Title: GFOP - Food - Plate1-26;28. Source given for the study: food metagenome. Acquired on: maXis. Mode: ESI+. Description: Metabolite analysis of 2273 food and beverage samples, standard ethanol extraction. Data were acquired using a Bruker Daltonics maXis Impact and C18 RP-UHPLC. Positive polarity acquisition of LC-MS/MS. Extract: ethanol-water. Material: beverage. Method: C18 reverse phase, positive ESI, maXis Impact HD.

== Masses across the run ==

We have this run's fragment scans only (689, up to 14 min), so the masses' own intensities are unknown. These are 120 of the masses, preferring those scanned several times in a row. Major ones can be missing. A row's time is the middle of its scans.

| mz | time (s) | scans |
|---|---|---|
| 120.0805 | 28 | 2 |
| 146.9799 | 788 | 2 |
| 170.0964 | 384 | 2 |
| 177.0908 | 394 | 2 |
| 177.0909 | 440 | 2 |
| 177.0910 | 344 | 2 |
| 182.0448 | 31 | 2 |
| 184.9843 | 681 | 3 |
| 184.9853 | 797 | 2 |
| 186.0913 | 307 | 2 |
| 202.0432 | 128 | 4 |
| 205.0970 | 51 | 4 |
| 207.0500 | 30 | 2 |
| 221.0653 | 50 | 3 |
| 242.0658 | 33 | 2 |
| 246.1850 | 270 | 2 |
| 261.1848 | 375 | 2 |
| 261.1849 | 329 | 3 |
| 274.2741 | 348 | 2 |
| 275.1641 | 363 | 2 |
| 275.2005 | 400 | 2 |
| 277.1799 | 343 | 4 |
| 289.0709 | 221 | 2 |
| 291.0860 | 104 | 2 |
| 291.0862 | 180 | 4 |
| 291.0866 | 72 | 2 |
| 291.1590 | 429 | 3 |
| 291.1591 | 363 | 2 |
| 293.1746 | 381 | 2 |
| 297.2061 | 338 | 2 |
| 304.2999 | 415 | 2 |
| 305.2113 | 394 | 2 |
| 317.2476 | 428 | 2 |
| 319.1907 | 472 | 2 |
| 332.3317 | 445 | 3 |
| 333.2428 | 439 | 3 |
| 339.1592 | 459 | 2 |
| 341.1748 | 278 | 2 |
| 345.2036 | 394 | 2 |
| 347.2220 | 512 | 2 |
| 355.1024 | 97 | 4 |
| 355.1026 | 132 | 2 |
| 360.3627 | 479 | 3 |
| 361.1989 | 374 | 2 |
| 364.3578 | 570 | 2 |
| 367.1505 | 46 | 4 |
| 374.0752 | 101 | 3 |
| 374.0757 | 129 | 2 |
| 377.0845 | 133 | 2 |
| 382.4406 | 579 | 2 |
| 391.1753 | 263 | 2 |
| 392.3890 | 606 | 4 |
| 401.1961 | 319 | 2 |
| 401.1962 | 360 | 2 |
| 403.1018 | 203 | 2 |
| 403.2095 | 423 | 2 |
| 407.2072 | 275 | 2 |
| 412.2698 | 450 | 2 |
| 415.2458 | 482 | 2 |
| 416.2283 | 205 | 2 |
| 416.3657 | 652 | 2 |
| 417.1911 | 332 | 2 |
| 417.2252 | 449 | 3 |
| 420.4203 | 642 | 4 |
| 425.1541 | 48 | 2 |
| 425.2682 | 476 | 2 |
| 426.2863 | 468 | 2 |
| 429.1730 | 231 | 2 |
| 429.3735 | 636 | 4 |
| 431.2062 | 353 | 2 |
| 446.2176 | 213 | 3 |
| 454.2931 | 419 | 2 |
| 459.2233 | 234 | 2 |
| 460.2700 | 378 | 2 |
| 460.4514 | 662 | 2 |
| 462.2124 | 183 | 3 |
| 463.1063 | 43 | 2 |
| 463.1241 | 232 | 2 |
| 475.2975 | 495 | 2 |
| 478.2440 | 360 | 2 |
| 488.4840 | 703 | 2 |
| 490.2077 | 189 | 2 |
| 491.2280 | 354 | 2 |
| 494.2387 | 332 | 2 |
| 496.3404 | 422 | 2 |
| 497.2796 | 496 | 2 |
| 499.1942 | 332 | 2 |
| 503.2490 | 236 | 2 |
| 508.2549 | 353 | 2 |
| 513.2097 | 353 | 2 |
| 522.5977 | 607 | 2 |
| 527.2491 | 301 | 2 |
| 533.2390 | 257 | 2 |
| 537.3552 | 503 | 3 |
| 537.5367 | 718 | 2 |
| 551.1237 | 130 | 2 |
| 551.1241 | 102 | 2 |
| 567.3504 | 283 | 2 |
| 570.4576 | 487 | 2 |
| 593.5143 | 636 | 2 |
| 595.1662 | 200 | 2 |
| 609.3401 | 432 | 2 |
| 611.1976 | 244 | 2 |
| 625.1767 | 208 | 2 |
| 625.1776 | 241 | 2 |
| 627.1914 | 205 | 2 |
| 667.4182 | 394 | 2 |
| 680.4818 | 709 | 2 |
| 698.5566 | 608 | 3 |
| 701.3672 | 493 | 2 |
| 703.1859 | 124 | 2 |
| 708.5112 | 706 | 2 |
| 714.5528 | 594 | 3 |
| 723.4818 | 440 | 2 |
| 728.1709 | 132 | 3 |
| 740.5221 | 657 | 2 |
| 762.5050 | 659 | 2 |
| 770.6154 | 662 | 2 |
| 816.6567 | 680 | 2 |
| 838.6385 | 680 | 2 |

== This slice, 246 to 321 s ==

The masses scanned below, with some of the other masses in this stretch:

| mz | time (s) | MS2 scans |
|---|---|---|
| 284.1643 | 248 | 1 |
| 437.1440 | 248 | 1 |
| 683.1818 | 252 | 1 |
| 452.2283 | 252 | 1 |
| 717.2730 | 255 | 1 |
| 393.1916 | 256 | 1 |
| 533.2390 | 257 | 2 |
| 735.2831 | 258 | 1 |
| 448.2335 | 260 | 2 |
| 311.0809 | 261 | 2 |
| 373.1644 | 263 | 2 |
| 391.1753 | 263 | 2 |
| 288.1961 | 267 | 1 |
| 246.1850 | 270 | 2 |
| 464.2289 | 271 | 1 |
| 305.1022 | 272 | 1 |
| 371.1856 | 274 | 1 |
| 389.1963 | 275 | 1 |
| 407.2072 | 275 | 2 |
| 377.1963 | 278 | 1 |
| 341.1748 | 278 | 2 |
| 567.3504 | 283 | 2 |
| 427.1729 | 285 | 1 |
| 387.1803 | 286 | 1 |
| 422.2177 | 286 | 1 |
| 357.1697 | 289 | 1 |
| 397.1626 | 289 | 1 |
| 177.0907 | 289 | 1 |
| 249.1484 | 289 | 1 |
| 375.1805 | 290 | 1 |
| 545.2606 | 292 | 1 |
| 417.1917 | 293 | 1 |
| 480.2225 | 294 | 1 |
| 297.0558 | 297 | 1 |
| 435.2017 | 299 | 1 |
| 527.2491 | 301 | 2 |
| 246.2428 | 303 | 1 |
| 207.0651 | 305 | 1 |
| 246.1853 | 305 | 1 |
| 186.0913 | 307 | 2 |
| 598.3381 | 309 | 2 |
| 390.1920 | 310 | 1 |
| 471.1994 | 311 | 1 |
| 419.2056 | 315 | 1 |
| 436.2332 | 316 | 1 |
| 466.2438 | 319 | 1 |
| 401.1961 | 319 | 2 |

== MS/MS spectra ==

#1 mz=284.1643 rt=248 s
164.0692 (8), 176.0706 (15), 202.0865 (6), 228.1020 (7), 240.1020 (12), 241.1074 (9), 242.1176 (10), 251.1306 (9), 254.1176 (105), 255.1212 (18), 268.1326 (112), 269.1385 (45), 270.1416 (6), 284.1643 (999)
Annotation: Likely formula C18H21NO2 ([M+H]+, ion C18H22NO2+). Confidence 0.81.

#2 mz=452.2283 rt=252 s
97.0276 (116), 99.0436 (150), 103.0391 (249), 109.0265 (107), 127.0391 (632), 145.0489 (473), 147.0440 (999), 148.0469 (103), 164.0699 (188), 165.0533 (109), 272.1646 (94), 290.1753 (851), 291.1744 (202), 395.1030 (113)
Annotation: Ion formula probably C23H34NO8+. Confidence 0.67.

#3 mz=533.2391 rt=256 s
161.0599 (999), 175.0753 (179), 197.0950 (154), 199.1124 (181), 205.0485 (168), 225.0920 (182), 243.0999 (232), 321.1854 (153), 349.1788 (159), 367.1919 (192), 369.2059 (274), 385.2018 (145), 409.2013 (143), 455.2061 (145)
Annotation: [M+H]+ of C28H36O10; a weak lead is Nomilinic acid, CC(=O)OC(CC(=O)O)C1(C)C(C(C)(C)O)CC(=O)C2(C)C1CCC1(C)C(c3ccoc3)OC(=O)C3OC312 or something close to it. Confidence 0.51.
Ranked candidates for C28H36O10 [M+H]+: Nomilinic acid, CC(=O)OC(CC(=O)O)C1(C)C(C(C)(C)O)CC(=O)C2(C)C1CCC1(C)C(c3ccoc3)OC(=O)C3OC312: 0.41; CC(=O)OC(C)(C)C1C(=O)CC2(C)C(CCC3(C)C(c4ccoc4)OC(=O)C4OC432)C1(C)C(O)CC(=O)O: 0.06; CC(=O)OC1CC2C(C)(C)OC(=O)CC(O)C2(C)C2C(O)CC3(C)C(c4ccoc4)OC(=O)C4OC43C12C: 0.05; not listed: 0.48

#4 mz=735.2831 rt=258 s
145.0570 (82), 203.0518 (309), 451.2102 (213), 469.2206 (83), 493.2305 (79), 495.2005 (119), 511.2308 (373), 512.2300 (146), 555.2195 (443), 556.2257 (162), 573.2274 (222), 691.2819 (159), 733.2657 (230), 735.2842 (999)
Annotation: [M+Na]+ of C34H48O16; a weak lead is Nomilinic acid glycoside, CC(=O)OC(CC(=O)O)C1(C)C(C(C)(C)O)CC(=O)C2(C)C1CCC(C)(C(OC1OC(CO)C(O)C(O)C1O)c1ccoc1)C21OC1C(=O)O or something close to it. Confidence 0.51.
Ranked candidates for C34H48O16 [M+Na]+: Nomilinic acid glycoside, CC(=O)OC(CC(=O)O)C1(C)C(C(C)(C)O)CC(=O)C2(C)C1CCC(C)(C(OC1OC(CO)C(O)C(O)C1O)c1ccoc1)C21OC1C(=O)O: 0.14; not listed: 0.86

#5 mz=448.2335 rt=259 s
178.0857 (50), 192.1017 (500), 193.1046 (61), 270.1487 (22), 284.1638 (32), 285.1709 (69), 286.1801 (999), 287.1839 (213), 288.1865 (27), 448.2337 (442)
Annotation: Tentative formulas, best first: C24H34NO7+ 0.84. Neutral losses: C6H10O5 to 286.1801.

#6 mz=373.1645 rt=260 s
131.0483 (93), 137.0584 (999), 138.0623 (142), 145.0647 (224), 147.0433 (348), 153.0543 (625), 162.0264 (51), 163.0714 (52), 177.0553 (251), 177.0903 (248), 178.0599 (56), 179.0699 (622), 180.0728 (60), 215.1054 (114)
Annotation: Likely formula C21H26O7 ([M+H-H2O]+, ion C21H25O6+). A better scan would help confirm this. Confidence 0.84.
Ranked candidates for C21H26O7 [M+H-H2O]+: COc1cc(CCC(=O)CC(O)CCc2cc(O)c(O)c(OC)c2)ccc1O: 0.47; not listed: 0.53

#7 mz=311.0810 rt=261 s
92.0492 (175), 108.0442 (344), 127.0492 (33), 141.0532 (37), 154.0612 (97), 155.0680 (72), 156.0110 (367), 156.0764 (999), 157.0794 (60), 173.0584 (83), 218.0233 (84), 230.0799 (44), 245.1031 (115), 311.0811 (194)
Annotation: Likely Sulfadimethoxine, COc1cc(NS(=O)(=O)c2ccc(N)cc2)nc(OC)n1 (C12H14N4O4S, [M+H]+). Confidence 0.79. Likely class: Benzene and substituted derivatives.
Ranked candidates for C12H14N4O4S [M+H]+: Sulfadimethoxine, COc1cc(NS(=O)(=O)c2ccc(N)cc2)nc(OC)n1: 0.79; sulphamoprine, COc1cc(OC)nc(NS(=O)(=O)c2ccc(N)cc2)n1: 0.09; Sulfadoxine, COc1ncnc(NS(=O)(=O)c2ccc(N)cc2)c1OC: 0.05; not listed: 0.07

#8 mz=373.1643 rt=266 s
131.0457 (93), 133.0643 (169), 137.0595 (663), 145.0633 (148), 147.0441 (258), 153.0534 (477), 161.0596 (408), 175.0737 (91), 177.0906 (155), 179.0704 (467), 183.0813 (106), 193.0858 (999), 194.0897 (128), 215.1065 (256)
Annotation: [M+H-H2O]+ of C21H26O7; best candidate, uncertain: COc1cc(CCC(=O)CC(O)CCc2cc(O)c(O)c(OC)c2)ccc1O. Confidence 0.52. Likely class: Diarylheptanoids.
Ranked candidates for C21H26O7 [M+H-H2O]+: COc1cc(CCC(=O)CC(O)CCc2cc(O)c(O)c(OC)c2)ccc1O: 0.52; not listed: 0.48

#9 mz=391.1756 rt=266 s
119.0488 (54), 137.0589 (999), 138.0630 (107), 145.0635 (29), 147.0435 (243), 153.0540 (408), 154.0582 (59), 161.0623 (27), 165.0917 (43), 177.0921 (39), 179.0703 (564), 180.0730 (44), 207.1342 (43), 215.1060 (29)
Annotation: [M+H]+ of C21H26O7; best candidate, uncertain: COc1cc(CCC(=O)CC(O)CCc2cc(O)c(O)c(OC)c2)ccc1O. Confidence 0.62. Likely class: Diarylheptanoids.
Ranked candidates for C21H26O7 [M+H]+: COc1cc(CCC(=O)CC(O)CCc2cc(O)c(O)c(OC)c2)ccc1O: 0.62; COc1cc(CCC(=O)CC(O)CCc2ccc(O)c(OCO)c2)ccc1O: 0.04; not listed: 0.34

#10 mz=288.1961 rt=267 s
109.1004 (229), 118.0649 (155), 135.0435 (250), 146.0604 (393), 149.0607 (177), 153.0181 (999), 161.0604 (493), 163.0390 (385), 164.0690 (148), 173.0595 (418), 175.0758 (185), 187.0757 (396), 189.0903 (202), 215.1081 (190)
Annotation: Ion formula probably C18H26NO2+.

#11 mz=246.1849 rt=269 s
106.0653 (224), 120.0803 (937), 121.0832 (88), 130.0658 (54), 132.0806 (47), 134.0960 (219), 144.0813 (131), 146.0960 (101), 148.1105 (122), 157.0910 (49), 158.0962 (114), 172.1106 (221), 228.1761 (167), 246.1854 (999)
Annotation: Ion formula probably C16H24NO+. This spectrum alone may not be enough to confirm it. Confidence 0.61.
Ranked candidates for C16H23NO [M+H]+: alpha-PHP, CCCCC(C(=O)c1ccccc1)N1CCCC1: 0.25; not listed: 0.75

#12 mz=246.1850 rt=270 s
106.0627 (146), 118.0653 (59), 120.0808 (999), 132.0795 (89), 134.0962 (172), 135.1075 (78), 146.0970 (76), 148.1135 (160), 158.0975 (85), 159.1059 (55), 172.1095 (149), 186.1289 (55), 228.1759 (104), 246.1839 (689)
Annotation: Tentative formulas, best first: C16H24NO+ 0.91. Small ions: 134.0962 C9H12N+, 120.0808 C8H10N+, 118.0653 C8H8N+. Often a marker: 120.0808 (phenylalanine immonium); isomers are possible.

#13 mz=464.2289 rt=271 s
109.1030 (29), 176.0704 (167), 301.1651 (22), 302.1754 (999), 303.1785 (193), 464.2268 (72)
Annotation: Ion formula probably C24H34NO8+. Confidence 0.78.

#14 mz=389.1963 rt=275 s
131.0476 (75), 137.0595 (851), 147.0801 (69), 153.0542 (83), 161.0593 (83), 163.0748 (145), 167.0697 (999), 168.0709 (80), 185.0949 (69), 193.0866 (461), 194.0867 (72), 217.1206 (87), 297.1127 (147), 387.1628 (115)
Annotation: Likely formula C22H28O6 ([M+H]+, ion C22H29O6+). Confidence 0.71. Likely class: Diarylheptanoids.

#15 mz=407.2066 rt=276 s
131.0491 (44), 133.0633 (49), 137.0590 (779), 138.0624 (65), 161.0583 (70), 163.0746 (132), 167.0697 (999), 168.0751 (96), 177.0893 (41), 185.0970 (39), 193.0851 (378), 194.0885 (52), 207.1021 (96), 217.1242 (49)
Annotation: [M+H]+ of C22H30O7; best candidate, uncertain: COc1cc(CCC(O)CC(O)CCc2cc(OC)c(O)c(OC)c2)ccc1O. Confidence 0.66. Likely class: Diarylheptanoids.
Ranked candidates for C22H30O7 [M+H]+: COc1cc(CCC(O)CC(O)CCc2cc(OC)c(O)c(OC)c2)ccc1O: 0.66; not listed: 0.34

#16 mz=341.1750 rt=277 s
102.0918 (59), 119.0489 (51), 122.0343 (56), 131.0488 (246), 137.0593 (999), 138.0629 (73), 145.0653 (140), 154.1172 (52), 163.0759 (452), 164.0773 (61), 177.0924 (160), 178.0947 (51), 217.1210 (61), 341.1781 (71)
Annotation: Ion formula C21H25O4+; adduct and structure open. A better scan would help confirm this. Confidence 0.98.

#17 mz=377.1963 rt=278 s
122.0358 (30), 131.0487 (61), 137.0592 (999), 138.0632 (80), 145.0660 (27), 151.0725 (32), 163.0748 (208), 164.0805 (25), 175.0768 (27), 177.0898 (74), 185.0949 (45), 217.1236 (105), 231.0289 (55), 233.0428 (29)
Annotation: Likely Octahydrocurcumin, COc1cc(CCC(O)CC(O)CCc2ccc(O)c(OC)c2)ccc1O (C21H28O6, [M+H]+). Confidence 0.78. Likely class: Diarylheptanoids.
Ranked candidates for C21H28O6 [M+H]+: Octahydrocurcumin, COc1cc(CCC(O)CC(O)CCc2ccc(O)c(OC)c2)ccc1O: 0.78; not listed: 0.22

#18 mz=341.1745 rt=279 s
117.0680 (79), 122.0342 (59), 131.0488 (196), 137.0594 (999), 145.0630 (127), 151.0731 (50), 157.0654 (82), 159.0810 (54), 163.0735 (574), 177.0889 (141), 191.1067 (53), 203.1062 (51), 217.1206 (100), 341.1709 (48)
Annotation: Appears at about the same time as scan 17, and the two masses fit one molecule, C21H28O6, as [M+H]+ there and [M+H-2H2O]+ here. So this ion is probably C21H25O4+.

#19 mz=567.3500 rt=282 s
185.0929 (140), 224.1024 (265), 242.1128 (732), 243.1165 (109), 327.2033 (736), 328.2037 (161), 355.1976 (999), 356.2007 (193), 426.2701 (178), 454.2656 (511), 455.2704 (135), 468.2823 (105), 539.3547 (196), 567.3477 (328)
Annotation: Likely formula C27H46N6O7 ([M+H]+, ion C27H47N6O7+). Confidence 1.00.
Ranked candidates for C27H46N6O7 [M+H]+: Cyclo(glycylleucylvalylleucylprolylseryl), CC(C)CC1N=C(O)C(C(C)C)N=C(O)C(CC(C)C)N=C(O)CN=C(O)C(CO)N=C(O)C2CCCN2C1=O: 0.09; CCC(C)C1NC(=O)CNC(=O)C(CO)NC(=O)C2CCCN2C(=O)C(C(C)CC)NC(=O)C(C(C)C)NC1=O (in silico): 0.06; not listed: 0.85

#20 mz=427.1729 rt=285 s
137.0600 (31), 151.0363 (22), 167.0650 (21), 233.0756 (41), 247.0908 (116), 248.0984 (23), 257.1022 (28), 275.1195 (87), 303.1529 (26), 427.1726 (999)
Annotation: Ion formula C22H28NaO7+; adduct and structure open. Another ion of the same compound would help confirm this.

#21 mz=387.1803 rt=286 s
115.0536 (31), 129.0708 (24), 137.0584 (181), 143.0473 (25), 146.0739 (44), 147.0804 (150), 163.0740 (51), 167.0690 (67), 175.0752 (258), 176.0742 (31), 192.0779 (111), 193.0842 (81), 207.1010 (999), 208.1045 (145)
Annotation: Ion formula C22H27O6+; adduct and structure open. Another ion of the same compound would help confirm this. Confidence 0.96.

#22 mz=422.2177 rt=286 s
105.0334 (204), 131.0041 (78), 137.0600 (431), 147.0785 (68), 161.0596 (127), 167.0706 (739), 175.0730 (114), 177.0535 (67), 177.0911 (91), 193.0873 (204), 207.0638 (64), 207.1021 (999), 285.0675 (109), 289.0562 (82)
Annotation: Ion formula C22H32NO7+; adduct and structure open. Confidence 0.98. Likely class: Diarylheptanoids.

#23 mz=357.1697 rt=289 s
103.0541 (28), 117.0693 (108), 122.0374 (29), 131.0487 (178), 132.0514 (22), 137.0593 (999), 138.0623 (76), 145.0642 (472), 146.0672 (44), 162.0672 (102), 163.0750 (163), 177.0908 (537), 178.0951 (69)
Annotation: Likely Hexahydrocurcumin, COc1cc(CCC(=O)CC(O)CCc2ccc(O)c(OC)c2)ccc1O (C21H26O6, [M+H-H2O]+). Confidence 0.72. Likely class: Diarylheptanoids.
Ranked candidates: Hexahydrocurcumin, COc1cc(CCC(=O)CC(O)CCc2ccc(O)c(OC)c2)ccc1O as [M+H-H2O]+: 0.72; Gingerenone A, COc1cc(CCC=CC(=O)CCc2ccc(O)c(OC)c2)ccc1O as [M+H]+: 0.04; not listed: 0.24

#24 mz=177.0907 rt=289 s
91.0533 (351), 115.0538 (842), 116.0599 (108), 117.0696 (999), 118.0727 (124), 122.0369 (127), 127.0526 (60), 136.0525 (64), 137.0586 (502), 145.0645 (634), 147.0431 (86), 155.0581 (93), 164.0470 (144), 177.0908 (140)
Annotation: Ion formula C11H13O2+; adduct and structure open. Confidence 1.00.
Ranked candidates for C11H12O2 [M+H]+: 4-buta-1,3-dienyl-2-methoxyphenol, C=CC=Cc1ccc(O)c(OC)c1: 0.11; not listed: 0.89

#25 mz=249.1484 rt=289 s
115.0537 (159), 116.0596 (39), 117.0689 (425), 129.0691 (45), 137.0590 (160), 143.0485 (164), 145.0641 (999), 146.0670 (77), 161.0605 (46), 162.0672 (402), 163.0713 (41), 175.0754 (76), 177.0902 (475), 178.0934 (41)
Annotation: Ion formula C15H21O3+; adduct and structure open. Confidence 1.00. Likely class: Phenols.

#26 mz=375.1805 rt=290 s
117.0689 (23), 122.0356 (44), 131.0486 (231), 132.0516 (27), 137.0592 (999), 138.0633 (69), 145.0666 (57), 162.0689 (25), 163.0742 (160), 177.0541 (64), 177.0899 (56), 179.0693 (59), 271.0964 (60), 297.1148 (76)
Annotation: Appears at about the same time as scan 23, and the two masses fit one molecule, C21H26O6, as [M+H-H2O]+ there and [M+H]+ here. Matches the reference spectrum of Hexahydrocurcumin. Formula C21H26O6, ion [M+H]+, structure COc1cc(CCC(=O)CC(O)CCc2ccc(O)c(OC)c2)ccc1O. (Diarylheptanoids)

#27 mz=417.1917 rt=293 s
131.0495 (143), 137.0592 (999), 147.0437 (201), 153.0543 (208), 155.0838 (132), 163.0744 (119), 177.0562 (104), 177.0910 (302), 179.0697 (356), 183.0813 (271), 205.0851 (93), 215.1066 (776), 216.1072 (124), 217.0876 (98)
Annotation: Ion formula C23H29O7+; adduct and structure open. Confidence 0.99.

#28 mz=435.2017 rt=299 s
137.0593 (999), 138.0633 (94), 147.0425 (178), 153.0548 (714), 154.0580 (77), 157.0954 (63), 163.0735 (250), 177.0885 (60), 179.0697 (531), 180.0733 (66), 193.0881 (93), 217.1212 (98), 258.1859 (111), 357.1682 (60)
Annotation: Likely formula C23H30O8 ([M+H]+, ion C23H31O8+). Confidence 0.99. Likely class: Diarylheptanoids.

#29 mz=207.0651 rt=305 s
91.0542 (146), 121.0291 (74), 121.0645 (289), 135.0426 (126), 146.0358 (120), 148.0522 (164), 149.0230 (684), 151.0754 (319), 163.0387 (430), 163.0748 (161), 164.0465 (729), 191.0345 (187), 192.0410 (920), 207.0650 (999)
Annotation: [M+H]+, C11H10O4, COc1cc(OC)c2ccc(=O)oc2c1, Citropten [level 2] Regioisomers cannot be ruled out by MS2. (Phenylpropanoids and polyketides > Coumarins and derivatives)

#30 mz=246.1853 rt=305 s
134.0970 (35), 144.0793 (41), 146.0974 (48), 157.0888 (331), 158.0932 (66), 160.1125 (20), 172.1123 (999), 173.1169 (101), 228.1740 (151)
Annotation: Ion formula C16H24NO+; adduct and structure open. Confidence 0.98.

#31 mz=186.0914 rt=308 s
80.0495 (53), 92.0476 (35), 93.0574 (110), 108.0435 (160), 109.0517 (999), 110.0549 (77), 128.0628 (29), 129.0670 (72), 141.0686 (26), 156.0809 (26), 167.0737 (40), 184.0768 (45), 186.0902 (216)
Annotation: Likely 4-Hydroxydiphenylamine, Oc1ccc(Nc2ccccc2)cc1 or a close isomer (C12H11NO, [M+H]+). Confidence 0.70.
Ranked candidates for C12H11NO [M+H]+: 4-Hydroxydiphenylamine, Oc1ccc(Nc2ccccc2)cc1: 0.46; 3-hydroxydiphenylamine, Oc1cccc(Nc2ccccc2)c1: 0.08; not listed: 0.46

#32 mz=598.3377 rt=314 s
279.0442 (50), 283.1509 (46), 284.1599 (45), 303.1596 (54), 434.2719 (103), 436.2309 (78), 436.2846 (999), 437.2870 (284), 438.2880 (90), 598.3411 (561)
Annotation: Tentative formulas, best first: C32H49NNaO8+ 0.09. Neutral losses: C6H10O5 to 436.2846.

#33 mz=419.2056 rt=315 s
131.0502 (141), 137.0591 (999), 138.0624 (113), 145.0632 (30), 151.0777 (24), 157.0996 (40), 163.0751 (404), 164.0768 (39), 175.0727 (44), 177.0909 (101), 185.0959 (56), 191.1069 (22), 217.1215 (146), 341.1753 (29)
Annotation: Likely formula C23H30O7 ([M+H]+, ion C23H31O7+). Confidence 0.97. Likely class: Diarylheptanoids.
Ranked candidates for C23H30O7 [M+H]+: COc1cc(CCC(O)CC(CCc2ccc(O)c(OC)c2)OC(C)=O)ccc1O: 0.48; not listed: 0.52

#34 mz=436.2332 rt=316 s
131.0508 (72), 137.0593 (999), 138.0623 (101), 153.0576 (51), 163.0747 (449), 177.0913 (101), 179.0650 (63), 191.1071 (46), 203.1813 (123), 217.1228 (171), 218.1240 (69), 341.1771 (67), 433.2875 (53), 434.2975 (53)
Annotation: Appears at about the same time as scan 33, and the two masses fit one molecule, C23H30O7, as [M+H]+ there and [M+NH4]+ here. The ion is then C23H34NO7+.
Ranked candidates for C23H30O7 [M+NH4]+: COc1cc(CCC(O)CC(CCc2ccc(O)c(OC)c2)OC(C)=O)ccc1O: 0.44; not listed: 0.56

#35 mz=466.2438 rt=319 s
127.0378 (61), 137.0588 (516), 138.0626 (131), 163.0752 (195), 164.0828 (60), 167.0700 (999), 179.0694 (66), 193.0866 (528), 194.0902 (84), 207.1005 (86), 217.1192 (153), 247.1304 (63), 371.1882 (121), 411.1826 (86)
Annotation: Likely formula C24H32O8 ([M+NH4]+, ion C24H36NO8+). Confidence 0.99. Likely class: Diarylheptanoids.
Ranked candidates for C24H32O8 [M+NH4]+: COc1cc(CCC(CC(O)CCc2cc(OC)c(O)c(OC)c2)OC(C)=O)ccc1O (in silico): 0.07; COc1cc(CCC(O)CC(CCc2cc(OC)c(O)c(OC)c2)OC(C)=O)ccc1O (in silico): 0.03; not listed: 0.90

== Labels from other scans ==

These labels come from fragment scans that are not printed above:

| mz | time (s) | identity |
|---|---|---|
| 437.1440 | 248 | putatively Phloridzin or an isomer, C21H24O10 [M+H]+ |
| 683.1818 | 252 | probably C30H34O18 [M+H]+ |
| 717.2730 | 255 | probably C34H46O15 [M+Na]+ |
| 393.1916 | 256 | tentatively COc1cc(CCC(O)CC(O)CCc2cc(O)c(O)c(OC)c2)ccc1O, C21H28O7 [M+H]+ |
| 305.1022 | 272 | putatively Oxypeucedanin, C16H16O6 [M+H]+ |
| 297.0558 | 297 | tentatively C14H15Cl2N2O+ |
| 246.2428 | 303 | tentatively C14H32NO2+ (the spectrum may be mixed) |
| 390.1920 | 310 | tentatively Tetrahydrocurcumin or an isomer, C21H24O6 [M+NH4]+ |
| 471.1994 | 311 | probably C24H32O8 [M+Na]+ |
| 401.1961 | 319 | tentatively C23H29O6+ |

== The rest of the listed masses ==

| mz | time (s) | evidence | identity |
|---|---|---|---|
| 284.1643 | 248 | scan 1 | probably C18H21NO2 [M+H]+ |
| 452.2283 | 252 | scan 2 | tentatively C23H34NO8+ |
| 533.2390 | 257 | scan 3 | tentatively Nomilinic acid or an isomer, C28H36O10 [M+H]+ |
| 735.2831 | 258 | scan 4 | tentatively Nomilinic acid glycoside or an isomer, C34H48O16 [M+Na]+ |
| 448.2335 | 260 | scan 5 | unlabelled |
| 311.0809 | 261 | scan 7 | likely Sulfadimethoxine, C12H14N4O4S [M+H]+, often an added standard |
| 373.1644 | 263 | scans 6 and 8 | tentatively COc1cc(CCC(=O)CC(O)CCc2cc(O)c(O)c(OC)c2)ccc1O, C21H26O7 [M+H-H2O]+ |
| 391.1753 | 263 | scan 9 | tentatively COc1cc(CCC(=O)CC(O)CCc2cc(O)c(O)c(OC)c2)ccc1O, C21H26O7 [M+H]+ |
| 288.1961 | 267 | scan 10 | tentatively C18H26NO2+ |
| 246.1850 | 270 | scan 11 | tentatively C16H24NO+ |
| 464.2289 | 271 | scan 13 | tentatively C24H34NO8+ |
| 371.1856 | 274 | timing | probably [M+H-2H2O]+ of the molecule that gives 407.2072 (C22H30O7) |
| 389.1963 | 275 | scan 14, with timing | probably [M+H-H2O]+ of the molecule that gives 407.2072 (C22H30O7) |
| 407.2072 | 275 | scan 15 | tentatively COc1cc(CCC(O)CC(O)CCc2cc(OC)c(O)c(OC)c2)ccc1O, C22H30O7 [M+H]+ |
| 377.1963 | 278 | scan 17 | likely Octahydrocurcumin, C21H28O6 [M+H]+ |
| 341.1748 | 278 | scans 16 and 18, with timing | probably [M+H-2H2O]+ of the molecule that gives 377.1963 (likely Octahydrocurcumin) |
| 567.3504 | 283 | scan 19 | probably C27H46N6O7 [M+H]+ |
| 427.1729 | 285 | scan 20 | probably C22H28NaO7+ |
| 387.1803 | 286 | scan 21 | probably C22H27O6+ |
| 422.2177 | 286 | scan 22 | C22H32NO7+ |
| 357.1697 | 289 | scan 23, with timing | probably [M+H-H2O]+ of the molecule that gives 375.1805 (putatively Hexahydrocurcumin) |
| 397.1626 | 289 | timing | probably [M+Na]+ of the molecule that gives 375.1805 (putatively Hexahydrocurcumin) |
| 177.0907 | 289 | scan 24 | C11H13O2+ |
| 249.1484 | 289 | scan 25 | C15H21O3+ |
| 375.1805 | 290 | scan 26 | putatively Hexahydrocurcumin, C21H26O6 [M+H]+ |
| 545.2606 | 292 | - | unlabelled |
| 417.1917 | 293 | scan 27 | C23H29O7+ |
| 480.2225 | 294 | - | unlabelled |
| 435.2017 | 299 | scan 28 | probably C23H30O8 [M+H]+ |
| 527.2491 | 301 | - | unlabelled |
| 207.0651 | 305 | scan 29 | putatively Citropten, C11H10O4 [M+H]+ |
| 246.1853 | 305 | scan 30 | C16H24NO+ |
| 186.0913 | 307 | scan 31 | likely 4-Hydroxydiphenylamine or an isomer, C12H11NO [M+H]+, usually a lab contaminant |
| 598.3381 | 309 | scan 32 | unlabelled |
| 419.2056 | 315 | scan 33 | probably C23H30O7 [M+H]+ |
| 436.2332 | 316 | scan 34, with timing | probably [M+NH4]+ of the molecule that gives 419.2056 (C23H30O7) |
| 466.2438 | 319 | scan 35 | probably C24H32O8 [M+NH4]+ |

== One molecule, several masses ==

- At 275 s, 3 masses probably come from one molecule, tentatively COc1cc(CCC(O)CC(O)CCc2cc(OC)c(O)c(OC)c2)ccc1O (C22H30O7): 407.2072 [M+H]+, 389.1963 [M+H-H2O]+ and 371.1856 [M+H-2H2O]+.
- At 278 s, 2 masses probably come from one molecule, likely Octahydrocurcumin (C21H28O6): 377.1963 [M+H]+ and 341.1748 [M+H-2H2O]+.
- At 290 s, 3 masses probably come from one molecule, putatively Hexahydrocurcumin (C21H26O6): 375.1805 [M+H]+, 397.1626 [M+Na]+ and 357.1697 [M+H-H2O]+.
- At 315 s, 2 masses probably come from one molecule, C23H30O7: 419.2056 [M+H]+ and 436.2332 [M+NH4]+.